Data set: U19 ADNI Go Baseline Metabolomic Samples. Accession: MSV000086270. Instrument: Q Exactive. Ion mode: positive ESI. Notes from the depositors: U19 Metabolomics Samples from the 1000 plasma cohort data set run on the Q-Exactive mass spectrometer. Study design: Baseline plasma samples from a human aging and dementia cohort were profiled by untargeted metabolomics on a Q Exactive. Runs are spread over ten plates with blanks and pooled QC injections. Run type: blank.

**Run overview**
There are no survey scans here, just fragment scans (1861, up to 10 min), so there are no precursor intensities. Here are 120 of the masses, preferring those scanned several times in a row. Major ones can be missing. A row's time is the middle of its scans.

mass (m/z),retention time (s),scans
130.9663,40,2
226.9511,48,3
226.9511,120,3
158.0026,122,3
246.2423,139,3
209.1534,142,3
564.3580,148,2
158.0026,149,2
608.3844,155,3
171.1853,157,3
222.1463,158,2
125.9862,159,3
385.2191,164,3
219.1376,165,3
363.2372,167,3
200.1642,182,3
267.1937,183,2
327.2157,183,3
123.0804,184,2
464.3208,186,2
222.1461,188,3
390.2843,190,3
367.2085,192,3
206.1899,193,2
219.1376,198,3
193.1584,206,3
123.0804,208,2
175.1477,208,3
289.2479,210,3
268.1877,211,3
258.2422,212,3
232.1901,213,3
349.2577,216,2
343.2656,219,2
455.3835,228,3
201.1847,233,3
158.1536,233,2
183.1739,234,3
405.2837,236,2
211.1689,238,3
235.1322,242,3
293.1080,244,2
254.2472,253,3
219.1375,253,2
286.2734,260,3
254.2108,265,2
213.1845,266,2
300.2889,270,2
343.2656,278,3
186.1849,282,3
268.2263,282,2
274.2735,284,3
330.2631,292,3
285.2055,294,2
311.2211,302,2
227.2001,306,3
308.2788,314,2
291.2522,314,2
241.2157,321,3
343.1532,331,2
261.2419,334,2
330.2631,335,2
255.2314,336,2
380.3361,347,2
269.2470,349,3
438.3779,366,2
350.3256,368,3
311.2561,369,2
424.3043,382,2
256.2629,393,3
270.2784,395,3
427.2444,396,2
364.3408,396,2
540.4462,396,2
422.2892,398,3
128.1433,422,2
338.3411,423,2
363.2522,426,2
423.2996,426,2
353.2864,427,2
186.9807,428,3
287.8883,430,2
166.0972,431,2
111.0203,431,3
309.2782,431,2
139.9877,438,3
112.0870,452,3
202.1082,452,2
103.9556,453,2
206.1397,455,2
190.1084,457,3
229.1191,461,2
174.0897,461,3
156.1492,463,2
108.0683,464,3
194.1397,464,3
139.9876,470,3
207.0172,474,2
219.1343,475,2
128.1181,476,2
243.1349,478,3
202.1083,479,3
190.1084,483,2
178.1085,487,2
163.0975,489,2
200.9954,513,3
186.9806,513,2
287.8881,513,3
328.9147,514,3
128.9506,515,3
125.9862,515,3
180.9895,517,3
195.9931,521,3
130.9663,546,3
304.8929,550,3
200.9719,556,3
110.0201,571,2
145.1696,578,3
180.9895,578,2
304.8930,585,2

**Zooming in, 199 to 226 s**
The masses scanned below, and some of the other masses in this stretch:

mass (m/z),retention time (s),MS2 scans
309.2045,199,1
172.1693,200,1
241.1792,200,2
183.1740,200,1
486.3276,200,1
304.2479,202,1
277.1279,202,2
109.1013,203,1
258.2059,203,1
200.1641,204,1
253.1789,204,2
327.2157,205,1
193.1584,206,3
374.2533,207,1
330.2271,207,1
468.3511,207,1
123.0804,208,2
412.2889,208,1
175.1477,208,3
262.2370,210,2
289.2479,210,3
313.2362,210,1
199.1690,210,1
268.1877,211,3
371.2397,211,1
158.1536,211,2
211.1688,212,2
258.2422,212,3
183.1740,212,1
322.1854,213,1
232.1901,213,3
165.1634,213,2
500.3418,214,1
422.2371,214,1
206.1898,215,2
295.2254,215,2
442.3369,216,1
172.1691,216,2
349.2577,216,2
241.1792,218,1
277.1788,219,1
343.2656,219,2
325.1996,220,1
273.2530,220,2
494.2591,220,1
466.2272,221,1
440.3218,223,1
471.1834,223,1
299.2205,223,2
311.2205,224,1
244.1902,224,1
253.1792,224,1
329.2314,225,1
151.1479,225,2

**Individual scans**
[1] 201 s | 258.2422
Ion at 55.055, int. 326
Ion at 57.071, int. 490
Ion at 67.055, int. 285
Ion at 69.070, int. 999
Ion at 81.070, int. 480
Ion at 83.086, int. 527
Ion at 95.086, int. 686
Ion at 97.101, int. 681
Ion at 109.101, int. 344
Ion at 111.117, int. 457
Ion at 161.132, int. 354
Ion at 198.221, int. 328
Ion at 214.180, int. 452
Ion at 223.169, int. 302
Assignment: The ion is C15H32NO2+. (p = 1.00).
Fragment ions:
214.180 C12H24NO2+ (loss of C3H8)
198.221 C13H28N+ (loss of C2H4O2)
111.117 C8H15+
109.101 C8H13+
97.101 C7H13+
95.086 C7H11+
83.086 C6H11+
81.070 C6H9+
69.070 C5H9+
67.055 C5H7+
57.071 C4H9+
55.055 C4H7+

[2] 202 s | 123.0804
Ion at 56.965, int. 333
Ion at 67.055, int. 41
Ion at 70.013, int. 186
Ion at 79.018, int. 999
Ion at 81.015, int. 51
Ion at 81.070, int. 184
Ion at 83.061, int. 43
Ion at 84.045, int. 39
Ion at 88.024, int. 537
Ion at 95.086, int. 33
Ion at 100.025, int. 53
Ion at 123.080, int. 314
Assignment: Likely formula C8H10O ([M+H]+, ion C8H11O+). (p = 0.99).
Fragment ions:
123.080 C8H11O+ (precursor)
81.070 C6H9+ (loss of C2H2O)
79.018 C5H3O+ (loss of C3H8)
67.055 C5H7+ (loss of C3H4O)

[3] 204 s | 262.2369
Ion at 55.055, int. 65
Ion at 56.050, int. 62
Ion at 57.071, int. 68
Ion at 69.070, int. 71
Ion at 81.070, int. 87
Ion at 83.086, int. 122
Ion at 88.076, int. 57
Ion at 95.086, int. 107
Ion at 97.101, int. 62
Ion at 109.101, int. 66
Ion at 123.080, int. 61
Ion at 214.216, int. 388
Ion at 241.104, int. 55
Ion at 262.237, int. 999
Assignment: Ion formula probably C14H32NO3+. (p = 0.59).
Fragment ions:
262.237 C14H32NO3+ (precursor)
214.216 C13H28NO+ (loss of CH4O2)
123.080 C8H11O+
109.101 C8H13+
97.101 C7H13+
95.086 C7H11+
88.076 C4H10NO+
83.086 C6H11+
81.070 C6H9+
69.070 C5H9+
57.071 C4H9+
56.050 C3H6N+
55.055 C4H7+

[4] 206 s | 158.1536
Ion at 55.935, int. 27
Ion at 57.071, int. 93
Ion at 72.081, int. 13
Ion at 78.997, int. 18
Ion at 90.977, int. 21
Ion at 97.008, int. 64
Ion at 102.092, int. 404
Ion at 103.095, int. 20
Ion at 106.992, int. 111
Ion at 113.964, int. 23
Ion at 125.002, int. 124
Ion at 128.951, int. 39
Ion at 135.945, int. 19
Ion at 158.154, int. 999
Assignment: The ion is C9H20NO+. (p = 1.00).
Fragment ions:
158.154 C9H20NO+ (precursor)
102.092 C5H12NO+ (loss of C4H8)
57.071 C4H9+

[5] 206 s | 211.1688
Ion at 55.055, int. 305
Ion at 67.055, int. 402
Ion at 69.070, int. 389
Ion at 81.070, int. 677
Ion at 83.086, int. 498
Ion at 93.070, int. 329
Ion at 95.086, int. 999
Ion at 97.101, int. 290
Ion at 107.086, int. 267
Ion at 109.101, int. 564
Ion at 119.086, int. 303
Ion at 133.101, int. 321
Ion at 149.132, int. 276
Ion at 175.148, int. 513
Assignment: The ion is C13H23O2+. (p = 1.00).
Fragment ions:
175.148 C13H19+ (loss of 2 H2O)
149.132 C11H17+ (loss of C2H6O2)
133.101 C10H13+
109.101 C8H13+
107.086 C8H11+
97.101 C7H13+
95.086 C7H11+
93.070 C7H9+
83.086 C6H11+
81.070 C6H9+
69.070 C5H9+
67.055 C5H7+
55.055 C4H7+

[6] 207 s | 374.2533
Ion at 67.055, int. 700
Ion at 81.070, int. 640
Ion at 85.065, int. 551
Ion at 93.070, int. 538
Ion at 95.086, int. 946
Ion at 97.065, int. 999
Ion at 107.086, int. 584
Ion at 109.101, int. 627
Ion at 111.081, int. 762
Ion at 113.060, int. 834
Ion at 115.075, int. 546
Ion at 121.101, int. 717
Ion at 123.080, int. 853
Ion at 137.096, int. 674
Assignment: The ion is C19H36NO6+. (p = 0.93).
Fragment ions:
137.096 C9H13O+
123.080 C8H11O+
115.075 C6H11O2+
113.060 C6H9O2+
111.081 C7H11O+
109.101 C8H13+
107.086 C8H11+
97.065 C6H9O+
95.086 C7H11+
93.070 C7H9+
85.065 C5H9O+
81.070 C6H9+
67.055 C5H7+

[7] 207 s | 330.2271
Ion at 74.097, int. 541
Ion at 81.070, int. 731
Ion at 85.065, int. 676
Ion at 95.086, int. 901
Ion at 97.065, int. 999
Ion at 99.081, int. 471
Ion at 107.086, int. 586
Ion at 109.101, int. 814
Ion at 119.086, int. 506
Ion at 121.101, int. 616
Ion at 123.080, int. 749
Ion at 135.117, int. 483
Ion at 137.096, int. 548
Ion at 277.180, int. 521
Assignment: The ion is C17H32NO5+. (p = 0.99).
Fragment ions:
277.180 C17H25O3+ (loss of 2 H2O + NH3)
137.096 C9H13O+
123.080 C8H11O+
119.086 C9H11+
109.101 C8H13+
107.086 C8H11+
99.081 C6H11O+
97.065 C6H9O+
95.086 C7H11+
85.065 C5H9O+
81.070 C6H9+

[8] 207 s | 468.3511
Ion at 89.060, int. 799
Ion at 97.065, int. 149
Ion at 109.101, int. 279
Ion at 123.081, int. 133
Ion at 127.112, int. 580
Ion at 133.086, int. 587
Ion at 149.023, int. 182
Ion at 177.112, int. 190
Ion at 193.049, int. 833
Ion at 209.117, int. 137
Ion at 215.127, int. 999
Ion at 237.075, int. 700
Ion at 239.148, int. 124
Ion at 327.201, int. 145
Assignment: Low-mass fragments fit 149.023 C8H5O3+, 133.086 C6H13O3+, 127.112 C8H15O+, 123.081 C8H11O+, 109.101 C8H13+, 97.065 C6H9O+, 89.060 C4H9O2+. No confident formula. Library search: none.

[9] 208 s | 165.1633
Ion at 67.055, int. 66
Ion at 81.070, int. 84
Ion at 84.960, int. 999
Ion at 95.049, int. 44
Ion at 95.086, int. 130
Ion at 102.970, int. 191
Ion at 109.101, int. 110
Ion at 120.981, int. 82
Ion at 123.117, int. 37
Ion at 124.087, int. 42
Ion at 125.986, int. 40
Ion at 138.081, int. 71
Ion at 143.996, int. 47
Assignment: Ion formula probably C12H21+. Some main peaks are unassigned, so the spectrum may be mixed.

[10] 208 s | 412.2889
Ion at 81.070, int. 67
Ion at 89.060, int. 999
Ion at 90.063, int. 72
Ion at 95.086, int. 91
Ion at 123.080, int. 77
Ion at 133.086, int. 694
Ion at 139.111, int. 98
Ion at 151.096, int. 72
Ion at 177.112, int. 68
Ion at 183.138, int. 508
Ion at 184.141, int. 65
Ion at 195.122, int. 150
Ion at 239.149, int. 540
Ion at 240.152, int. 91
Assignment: Low-mass fragments fit 139.111 C9H15O+, 133.086 C6H13O3+, 123.080 C8H11O+, 95.086 C7H11+, 89.060 C4H9O2+, 81.070 C6H9+. Candidate ion formulas, none certain: C19H42NO8+, score 0.50. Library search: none.

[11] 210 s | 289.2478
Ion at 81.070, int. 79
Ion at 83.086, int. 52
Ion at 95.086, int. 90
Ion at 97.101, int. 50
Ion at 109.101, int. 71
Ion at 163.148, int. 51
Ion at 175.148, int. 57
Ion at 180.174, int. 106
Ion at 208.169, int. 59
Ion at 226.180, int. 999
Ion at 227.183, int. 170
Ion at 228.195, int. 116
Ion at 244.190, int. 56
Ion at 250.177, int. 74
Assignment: [M+NH4]+ of C15H29NO3; a weak lead is Gly-C13:0, CCCCCCCCCCCCC(=O)NCC(=O)O or something close to it. (p = 0.54).
Fragment ions:
244.190 C13H26NO3+ (loss of C2H7N)
228.195 C13H26NO2+ (loss of C2H7NO)
226.180 C13H24NO2+
208.169 C13H22NO+
180.174 C12H22N+
175.148 C13H19+
163.148 C12H19+
109.101 C8H13+
97.101 C7H13+
95.086 C7H11+
83.086 C6H11+
81.070 C6H9+

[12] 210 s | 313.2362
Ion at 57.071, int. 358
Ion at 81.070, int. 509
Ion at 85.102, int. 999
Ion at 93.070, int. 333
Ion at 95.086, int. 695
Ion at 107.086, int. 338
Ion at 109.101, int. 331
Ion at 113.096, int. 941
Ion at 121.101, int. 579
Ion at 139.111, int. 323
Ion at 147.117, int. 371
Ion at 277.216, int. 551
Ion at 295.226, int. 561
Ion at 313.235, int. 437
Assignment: The ion is C18H33O4+. (p = 0.99).
Fragment ions:
313.235 C18H33O4+ (precursor)
277.216 C18H29O2+ (loss of 2 H2O)
147.117 C11H15+
139.111 C9H15O+
113.096 C7H13O+
109.101 C8H13+
107.086 C8H11+
95.086 C7H11+
93.070 C7H9+
85.102 C6H13+
81.070 C6H9+
57.071 C4H9+

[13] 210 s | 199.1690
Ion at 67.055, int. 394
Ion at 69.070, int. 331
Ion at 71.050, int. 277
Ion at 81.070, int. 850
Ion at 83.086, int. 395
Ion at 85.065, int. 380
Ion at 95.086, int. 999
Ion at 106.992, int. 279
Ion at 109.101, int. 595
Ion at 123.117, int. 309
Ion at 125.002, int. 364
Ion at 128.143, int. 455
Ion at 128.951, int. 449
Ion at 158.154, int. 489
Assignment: The ion is C12H23O2+. (p = 1.00).
Fragment ions:
109.101 C8H13+ (loss of C4H10O2)
95.086 C7H11+
85.065 C5H9O+
83.086 C6H11+
81.070 C6H9+
71.050 C4H7O+
69.070 C5H9+
67.055 C5H7+

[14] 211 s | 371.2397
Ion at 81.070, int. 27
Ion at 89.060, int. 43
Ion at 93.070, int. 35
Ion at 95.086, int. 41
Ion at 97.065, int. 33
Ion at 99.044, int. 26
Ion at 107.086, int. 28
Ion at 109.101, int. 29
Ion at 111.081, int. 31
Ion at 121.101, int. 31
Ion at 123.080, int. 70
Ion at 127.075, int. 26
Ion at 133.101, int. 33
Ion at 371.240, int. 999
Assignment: Likely formula C18H36O6 ([M+Na]+, ion C18H36NaO6+). Another ion of the same compound would help confirm this. (p = 0.91).
Fragment ions:
371.240 C18H36NaO6+ (precursor)
133.101 C10H13+
127.075 C7H11O2+
123.080 C8H11O+
111.081 C7H11O+
109.101 C8H13+
107.086 C8H11+
99.044 C5H7O2+
97.065 C6H9O+
95.086 C7H11+
93.070 C7H9+
89.060 C4H9O2+
81.070 C6H9+

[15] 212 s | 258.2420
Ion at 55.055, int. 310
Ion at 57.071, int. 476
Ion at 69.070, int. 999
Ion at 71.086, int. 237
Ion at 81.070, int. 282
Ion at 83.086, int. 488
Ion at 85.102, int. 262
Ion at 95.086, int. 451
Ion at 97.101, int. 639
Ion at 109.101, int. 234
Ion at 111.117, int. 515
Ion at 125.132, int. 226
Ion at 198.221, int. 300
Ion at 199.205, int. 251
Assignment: The ion is C15H32NO2+. (p = 1.00).
Fragment ions:
199.205 C13H27O+ (loss of C2H5NO)
198.221 C13H28N+ (loss of C2H4O2)
125.132 C9H17+
111.117 C8H15+
109.101 C8H13+
97.101 C7H13+
95.086 C7H11+
85.102 C6H13+
83.086 C6H11+
81.070 C6H9+
71.086 C5H11+
69.070 C5H9+
57.071 C4H9+
55.055 C4H7+

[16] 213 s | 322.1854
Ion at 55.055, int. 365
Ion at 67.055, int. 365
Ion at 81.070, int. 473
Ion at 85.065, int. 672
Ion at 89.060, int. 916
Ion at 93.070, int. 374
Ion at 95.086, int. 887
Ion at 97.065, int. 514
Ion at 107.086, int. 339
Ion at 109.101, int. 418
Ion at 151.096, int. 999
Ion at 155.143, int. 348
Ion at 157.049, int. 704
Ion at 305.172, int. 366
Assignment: Ion formula probably C14H28NO7+. (p = 0.59).
Fragment ions:
157.049 C7H9O4+
155.143 C10H19O+
151.096 C6H15O4+
109.101 C8H13+
107.086 C8H11+
97.065 C6H9O+
95.086 C7H11+
93.070 C7H9+
89.060 C4H9O2+
85.065 C5H9O+
81.070 C6H9+
67.055 C5H7+
55.055 C4H7+

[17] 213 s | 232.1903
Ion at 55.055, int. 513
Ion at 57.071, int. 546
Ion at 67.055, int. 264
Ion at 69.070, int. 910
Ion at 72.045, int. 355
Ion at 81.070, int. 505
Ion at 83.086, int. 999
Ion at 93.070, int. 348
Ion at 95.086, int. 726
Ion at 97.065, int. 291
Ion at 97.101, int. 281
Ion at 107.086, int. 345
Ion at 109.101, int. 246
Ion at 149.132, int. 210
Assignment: Likely formula C12H25NO3 ([M+H]+, ion C12H26NO3+). (p = 0.78).
Fragment ions:
149.132 C11H17+
109.101 C8H13+
107.086 C8H11+
97.101 C7H13+
97.065 C6H9O+
95.086 C7H11+
93.070 C7H9+
83.086 C6H11+
81.070 C6H9+
72.045 C3H6NO+
69.070 C5H9+
67.055 C5H7+
57.071 C4H9+
55.055 C4H7+

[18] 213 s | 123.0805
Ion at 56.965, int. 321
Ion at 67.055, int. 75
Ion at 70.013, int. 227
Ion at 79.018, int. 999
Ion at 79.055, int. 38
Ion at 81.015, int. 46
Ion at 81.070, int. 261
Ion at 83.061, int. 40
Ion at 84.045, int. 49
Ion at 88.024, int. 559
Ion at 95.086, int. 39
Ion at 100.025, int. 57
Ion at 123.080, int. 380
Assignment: Likely formula C8H10O ([M+H]+, ion C8H11O+). (p = 0.99).
Fragment ions:
123.080 C8H11O+ (precursor)
81.070 C6H9+ (loss of C2H2O)
79.018 C5H3O+ (loss of C3H8)
67.055 C5H7+ (loss of C3H4O)

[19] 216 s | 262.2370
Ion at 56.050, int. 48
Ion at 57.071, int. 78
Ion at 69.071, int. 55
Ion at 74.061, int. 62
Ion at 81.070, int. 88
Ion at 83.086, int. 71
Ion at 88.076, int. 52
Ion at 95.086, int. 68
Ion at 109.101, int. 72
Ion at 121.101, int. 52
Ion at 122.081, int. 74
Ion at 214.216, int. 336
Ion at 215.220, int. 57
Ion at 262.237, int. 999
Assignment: Ion formula probably C14H32NO3+. (p = 0.75).
Fragment ions:
262.237 C14H32NO3+ (precursor)
214.216 C13H28NO+ (loss of CH4O2)
122.081 C4H12NO3+
109.101 C8H13+
95.086 C7H11+
88.076 C4H10NO+
83.086 C6H11+
81.070 C6H9+
74.061 C3H8NO+
69.071 C5H9+
57.071 C4H9+
56.050 C3H6N+

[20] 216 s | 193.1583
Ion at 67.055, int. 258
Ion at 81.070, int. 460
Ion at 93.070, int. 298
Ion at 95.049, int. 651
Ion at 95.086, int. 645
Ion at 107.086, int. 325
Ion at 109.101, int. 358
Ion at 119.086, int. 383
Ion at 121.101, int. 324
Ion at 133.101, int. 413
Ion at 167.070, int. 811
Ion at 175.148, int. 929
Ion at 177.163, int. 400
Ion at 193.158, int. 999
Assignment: The ion is C13H21O+. Possibly formed in the source. (p = 1.00).
Fragment ions:
193.158 C13H21O+ (precursor)
175.148 C13H19+ (loss of H2O)
133.101 C10H13+ (loss of C3H8O)
119.086 C9H11+ (loss of C4H10O)
109.101 C8H13+ (loss of C5H8O)
107.086 C8H11+ (loss of C5H10O)
95.086 C7H11+ (loss of C6H10O)
95.049 C6H7O+ (loss of C7H14)
93.070 C7H9+
81.070 C6H9+
67.055 C5H7+

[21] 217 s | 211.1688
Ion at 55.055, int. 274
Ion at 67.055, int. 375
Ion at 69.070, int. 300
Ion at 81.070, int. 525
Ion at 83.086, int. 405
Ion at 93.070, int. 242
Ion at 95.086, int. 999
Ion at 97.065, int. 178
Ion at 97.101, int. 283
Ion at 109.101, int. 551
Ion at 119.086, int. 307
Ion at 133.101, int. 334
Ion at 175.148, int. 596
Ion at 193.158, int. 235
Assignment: The ion is C13H23O2+. (p = 1.00).
Fragment ions:
193.158 C13H21O+ (loss of H2O)
175.148 C13H19+ (loss of 2 H2O)
133.101 C10H13+
109.101 C8H13+
97.101 C7H13+
97.065 C6H9O+
95.086 C7H11+
93.070 C7H9+
83.086 C6H11+
81.070 C6H9+
69.070 C5H9+
67.055 C5H7+
55.055 C4H7+

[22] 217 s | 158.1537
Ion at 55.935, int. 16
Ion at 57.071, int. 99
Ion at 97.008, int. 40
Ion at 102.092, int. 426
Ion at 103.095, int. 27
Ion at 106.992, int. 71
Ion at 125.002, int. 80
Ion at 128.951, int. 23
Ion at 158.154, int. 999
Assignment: The ion is C9H20NO+. (p = 1.00).
Fragment ions:
158.154 C9H20NO+ (precursor)
102.092 C5H12NO+ (loss of C4H8)
57.071 C4H9+

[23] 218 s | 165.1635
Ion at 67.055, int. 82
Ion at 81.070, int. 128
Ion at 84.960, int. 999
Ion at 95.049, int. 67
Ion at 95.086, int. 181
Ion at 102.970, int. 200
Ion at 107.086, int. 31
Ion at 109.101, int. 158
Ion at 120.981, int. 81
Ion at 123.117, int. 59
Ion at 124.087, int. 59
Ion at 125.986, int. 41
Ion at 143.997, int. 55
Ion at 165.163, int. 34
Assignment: Ion formula probably C12H21+. Some main peaks are unassigned, so the spectrum may be mixed.

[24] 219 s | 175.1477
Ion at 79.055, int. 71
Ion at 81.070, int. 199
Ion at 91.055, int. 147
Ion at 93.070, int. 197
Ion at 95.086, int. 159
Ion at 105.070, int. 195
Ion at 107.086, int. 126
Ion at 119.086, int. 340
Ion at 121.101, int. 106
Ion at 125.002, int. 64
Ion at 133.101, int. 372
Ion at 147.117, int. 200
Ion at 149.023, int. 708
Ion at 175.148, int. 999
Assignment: The ion is C13H19+. Possibly formed in the source. (p = 0.95).
Fragment ions:
175.148 C13H19+ (precursor)
147.117 C11H15+ (loss of C2H4)
133.101 C10H13+ (loss of C3H6)
119.086 C9H11+ (loss of C4H8)
107.086 C8H11+ (loss of C5H8)
105.070 C8H9+ (loss of C5H10)
95.086 C7H11+ (loss of C6H8)
93.070 C7H9+ (loss of C6H10)
91.055 C7H7+ (loss of C6H12)
81.070 C6H9+ (loss of C7H10)
79.055 C6H7+ (loss of C7H12)

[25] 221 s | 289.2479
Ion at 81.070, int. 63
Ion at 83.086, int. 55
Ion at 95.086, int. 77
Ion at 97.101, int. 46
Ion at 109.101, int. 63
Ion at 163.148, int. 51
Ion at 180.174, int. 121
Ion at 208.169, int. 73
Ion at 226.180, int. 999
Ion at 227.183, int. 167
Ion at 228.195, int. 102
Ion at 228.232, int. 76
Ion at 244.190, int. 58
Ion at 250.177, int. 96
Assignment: [M+NH4]+ of C15H29NO3; a weak lead is Gly-C13:0, CCCCCCCCCCCCC(=O)NCC(=O)O or something close to it. (p = 0.54).
Fragment ions:
244.190 C13H26NO3+ (loss of C2H7N)
228.232 C14H30NO+ (loss of CH3NO2)
228.195 C13H26NO2+ (loss of C2H7NO)
226.180 C13H24NO2+
208.169 C13H22NO+
180.174 C12H22N+
163.148 C12H19+
109.101 C8H13+
97.101 C7H13+
95.086 C7H11+
83.086 C6H11+
81.070 C6H9+

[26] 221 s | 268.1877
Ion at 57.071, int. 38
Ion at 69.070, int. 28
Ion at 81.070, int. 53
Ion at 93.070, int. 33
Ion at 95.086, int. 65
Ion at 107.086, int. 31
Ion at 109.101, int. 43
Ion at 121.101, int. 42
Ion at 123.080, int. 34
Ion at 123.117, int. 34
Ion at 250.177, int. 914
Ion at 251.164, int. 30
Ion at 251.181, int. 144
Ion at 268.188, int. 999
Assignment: Mass differences fit H2O to 250.177. Candidate ion formulas, none certain: C13H27NNaO3+, score 0.14. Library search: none.

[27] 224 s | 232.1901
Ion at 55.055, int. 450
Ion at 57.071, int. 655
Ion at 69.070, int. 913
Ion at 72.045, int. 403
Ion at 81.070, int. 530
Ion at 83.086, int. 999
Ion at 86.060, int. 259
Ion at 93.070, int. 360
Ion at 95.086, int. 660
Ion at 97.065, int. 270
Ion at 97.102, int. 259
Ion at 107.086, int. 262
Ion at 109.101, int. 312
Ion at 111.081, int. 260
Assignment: Likely formula C12H25NO3 ([M+H]+, ion C12H26NO3+). (p = 0.79).
Fragment ions:
111.081 C7H11O+
109.101 C8H13+
107.086 C8H11+
97.102 C7H13+
97.065 C6H9O+
95.086 C7H11+
93.070 C7H9+
86.060 C4H8NO+
83.086 C6H11+
81.070 C6H9+
72.045 C3H6NO+
69.070 C5H9+
57.071 C4H9+
55.055 C4H7+

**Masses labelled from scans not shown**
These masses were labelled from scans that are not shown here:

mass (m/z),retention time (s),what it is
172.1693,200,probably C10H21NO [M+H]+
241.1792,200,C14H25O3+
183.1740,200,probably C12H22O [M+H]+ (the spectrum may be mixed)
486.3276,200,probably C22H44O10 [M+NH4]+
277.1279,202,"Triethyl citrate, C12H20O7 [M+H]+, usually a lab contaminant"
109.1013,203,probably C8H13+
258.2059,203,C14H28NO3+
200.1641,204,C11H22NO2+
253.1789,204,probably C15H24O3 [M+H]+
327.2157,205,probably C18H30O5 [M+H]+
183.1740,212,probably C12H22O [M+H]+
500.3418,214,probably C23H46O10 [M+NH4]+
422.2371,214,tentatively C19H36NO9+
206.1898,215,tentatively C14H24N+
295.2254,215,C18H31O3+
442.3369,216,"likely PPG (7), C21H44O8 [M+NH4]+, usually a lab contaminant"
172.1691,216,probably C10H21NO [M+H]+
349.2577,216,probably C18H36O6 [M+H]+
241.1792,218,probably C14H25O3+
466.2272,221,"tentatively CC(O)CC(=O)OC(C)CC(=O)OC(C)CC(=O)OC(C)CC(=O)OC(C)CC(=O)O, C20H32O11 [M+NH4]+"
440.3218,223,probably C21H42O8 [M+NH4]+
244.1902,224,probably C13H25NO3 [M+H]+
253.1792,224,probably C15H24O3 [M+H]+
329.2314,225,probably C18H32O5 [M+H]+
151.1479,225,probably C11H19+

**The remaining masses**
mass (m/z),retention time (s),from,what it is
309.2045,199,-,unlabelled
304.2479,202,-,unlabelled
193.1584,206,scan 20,C13H21O+
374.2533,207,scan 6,C19H36NO6+
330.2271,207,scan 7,C17H32NO5+
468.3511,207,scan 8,unlabelled
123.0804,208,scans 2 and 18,probably C8H10O [M+H]+
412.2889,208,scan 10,unlabelled
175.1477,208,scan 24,probably C13H19+
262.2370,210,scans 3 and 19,tentatively C14H32NO3+
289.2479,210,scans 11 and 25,"tentatively Gly-C13:0 or an isomer, C15H29NO3 [M+NH4]+"
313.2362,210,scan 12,C18H33O4+
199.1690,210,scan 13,C12H23O2+
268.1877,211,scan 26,unlabelled
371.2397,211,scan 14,probably C18H36O6 [M+Na]+
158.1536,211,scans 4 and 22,C9H20NO+
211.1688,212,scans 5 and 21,C13H23O2+
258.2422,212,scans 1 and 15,C15H32NO2+
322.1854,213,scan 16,tentatively C14H28NO7+
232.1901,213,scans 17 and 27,probably C12H25NO3 [M+H]+
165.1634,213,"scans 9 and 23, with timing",probably [M+H-H2O]+ of the molecule that gives 183.1740 (C12H22O)
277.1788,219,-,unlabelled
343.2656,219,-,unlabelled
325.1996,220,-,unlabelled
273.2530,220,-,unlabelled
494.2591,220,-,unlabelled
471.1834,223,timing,probably [M+Na]+ of the molecule that gives 466.2272 (C20H32O11)
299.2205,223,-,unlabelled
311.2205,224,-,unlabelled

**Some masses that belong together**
- At 212 s, 2 masses probably come from one molecule, C12H22O: 183.1740 [M+H]+ and 165.1634 [M+H-H2O]+.
- At 221 s, 2 masses probably come from one molecule, tentatively CC(O)CC(=O)OC(C)CC(=O)OC(C)CC(=O)OC(C)CC(=O)OC(C)CC(=O)O (C20H32O11): 466.2272 [M+NH4]+ and 471.1834 [M+Na]+.